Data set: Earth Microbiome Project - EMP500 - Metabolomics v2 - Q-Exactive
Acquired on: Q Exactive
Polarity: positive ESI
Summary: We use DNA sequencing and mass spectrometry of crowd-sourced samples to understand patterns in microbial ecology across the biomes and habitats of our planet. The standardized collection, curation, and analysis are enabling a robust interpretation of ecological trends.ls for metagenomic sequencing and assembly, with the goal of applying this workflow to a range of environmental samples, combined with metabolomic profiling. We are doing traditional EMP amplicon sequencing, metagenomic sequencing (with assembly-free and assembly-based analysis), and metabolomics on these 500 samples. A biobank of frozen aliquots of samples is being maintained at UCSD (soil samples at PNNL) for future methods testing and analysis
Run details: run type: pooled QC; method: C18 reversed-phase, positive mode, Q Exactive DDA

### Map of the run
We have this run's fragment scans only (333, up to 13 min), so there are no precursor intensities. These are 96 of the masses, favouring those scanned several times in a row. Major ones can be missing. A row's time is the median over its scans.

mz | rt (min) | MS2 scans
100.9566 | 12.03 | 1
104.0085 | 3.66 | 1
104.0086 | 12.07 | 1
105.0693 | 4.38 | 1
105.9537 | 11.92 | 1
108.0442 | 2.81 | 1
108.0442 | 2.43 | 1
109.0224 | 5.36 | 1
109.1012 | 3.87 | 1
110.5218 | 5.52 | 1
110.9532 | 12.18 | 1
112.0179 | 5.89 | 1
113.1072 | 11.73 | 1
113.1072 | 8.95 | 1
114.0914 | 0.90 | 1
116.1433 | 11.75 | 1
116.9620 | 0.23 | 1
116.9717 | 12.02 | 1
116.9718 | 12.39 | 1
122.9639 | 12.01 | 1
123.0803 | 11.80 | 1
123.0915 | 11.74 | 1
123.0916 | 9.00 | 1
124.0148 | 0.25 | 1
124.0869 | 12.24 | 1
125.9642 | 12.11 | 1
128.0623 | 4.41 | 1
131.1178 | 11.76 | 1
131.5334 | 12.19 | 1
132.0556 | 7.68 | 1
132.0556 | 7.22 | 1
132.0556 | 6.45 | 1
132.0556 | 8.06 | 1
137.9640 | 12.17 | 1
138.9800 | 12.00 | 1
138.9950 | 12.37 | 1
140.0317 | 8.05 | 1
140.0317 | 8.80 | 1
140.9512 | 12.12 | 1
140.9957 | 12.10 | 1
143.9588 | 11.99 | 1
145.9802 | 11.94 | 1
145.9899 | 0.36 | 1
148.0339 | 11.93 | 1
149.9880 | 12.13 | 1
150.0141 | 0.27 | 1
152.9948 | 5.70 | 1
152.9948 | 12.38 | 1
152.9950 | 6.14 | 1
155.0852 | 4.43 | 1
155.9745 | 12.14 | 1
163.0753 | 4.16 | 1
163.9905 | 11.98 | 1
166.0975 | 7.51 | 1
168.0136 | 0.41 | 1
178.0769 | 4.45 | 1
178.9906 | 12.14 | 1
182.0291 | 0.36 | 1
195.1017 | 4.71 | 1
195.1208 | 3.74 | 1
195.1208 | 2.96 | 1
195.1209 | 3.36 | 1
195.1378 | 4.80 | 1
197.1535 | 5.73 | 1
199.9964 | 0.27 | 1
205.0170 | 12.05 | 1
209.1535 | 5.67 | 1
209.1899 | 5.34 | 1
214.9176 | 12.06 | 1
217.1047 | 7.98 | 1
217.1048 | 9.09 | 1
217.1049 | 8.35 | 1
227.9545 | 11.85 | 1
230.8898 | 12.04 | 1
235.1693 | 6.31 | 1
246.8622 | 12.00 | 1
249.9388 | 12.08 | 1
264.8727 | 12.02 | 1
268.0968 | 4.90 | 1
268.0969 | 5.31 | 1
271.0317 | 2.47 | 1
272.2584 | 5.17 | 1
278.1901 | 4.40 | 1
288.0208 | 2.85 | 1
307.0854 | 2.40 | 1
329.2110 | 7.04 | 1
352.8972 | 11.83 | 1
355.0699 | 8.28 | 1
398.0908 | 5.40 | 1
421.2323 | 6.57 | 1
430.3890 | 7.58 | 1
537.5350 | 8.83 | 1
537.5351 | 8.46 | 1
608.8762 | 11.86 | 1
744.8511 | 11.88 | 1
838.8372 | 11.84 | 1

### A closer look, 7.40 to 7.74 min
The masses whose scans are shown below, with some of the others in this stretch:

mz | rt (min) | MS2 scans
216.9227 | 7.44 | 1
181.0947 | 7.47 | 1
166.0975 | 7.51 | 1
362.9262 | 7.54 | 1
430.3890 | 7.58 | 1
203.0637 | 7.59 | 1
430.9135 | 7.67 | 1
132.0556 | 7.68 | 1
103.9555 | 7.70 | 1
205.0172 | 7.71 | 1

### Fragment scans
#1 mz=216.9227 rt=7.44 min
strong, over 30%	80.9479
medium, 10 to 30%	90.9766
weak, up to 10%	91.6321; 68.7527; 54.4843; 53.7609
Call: Probably not a sample metabolite as such: salt cluster ion, C2H2O4ClNa4+.

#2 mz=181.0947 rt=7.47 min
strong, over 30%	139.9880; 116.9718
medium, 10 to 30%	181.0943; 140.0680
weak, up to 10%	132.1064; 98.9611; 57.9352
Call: Tentative composition C7H14N2NaO2+. Some main peaks are unassigned, so the spectrum may be mixed.

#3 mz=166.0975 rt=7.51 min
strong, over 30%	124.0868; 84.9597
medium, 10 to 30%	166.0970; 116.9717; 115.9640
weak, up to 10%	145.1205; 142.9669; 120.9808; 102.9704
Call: Ion C8H12N3O+, likely [M+H]+ of C8H11N3O; structure open.
Peak assignments:
- 166.0970: C8H12N3O+ precursor
- 124.0868: C6H10N3+ loss of C2H2O
Possible structures for C8H11N3O [M+H]+ (probability):
- N-(4,6-dimethylpyrimidin-2-yl)acetamide, CC(=O)Nc1nc(C)cc(C)n1: 0.13
- not listed: 0.87

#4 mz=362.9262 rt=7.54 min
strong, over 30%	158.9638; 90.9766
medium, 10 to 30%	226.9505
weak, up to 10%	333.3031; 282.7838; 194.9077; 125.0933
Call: Likely salt cluster ion.

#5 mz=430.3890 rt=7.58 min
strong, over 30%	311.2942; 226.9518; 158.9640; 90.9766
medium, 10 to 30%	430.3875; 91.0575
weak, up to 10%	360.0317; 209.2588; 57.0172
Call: The ion is C25H52NO4+. This scan alone may not settle the call. Some main peaks are unassigned, so the spectrum may be mixed.

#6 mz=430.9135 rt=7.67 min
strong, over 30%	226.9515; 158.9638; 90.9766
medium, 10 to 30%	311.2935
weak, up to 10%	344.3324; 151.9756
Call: Likely salt cluster ion.

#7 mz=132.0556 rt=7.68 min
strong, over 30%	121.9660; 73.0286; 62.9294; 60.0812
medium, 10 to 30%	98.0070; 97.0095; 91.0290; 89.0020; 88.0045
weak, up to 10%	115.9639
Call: Unknown.

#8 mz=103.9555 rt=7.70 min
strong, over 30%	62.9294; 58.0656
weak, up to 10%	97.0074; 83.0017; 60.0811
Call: No annotation.

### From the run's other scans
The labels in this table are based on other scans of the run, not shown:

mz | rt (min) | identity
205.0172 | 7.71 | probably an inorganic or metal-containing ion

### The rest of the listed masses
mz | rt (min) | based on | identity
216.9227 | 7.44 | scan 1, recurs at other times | probably a salt cluster ion (perhaps background, or a peak's tail)
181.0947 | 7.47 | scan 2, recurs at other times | tentatively C7H14N2NaO2+ (the spectrum may be mixed) (perhaps background, or a peak's tail)
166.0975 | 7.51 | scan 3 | probably C8H11N3O [M+H]+
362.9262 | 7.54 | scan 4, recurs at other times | probably a salt cluster ion (perhaps background, or a peak's tail)
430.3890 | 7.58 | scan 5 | probably C25H52NO4+ (the spectrum may be mixed)
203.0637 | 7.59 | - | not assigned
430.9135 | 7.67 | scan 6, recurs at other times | probably a salt cluster ion (perhaps background, or a peak's tail)
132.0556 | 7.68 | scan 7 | not assigned
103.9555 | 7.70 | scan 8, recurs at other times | not assigned (perhaps background, or a peak's tail)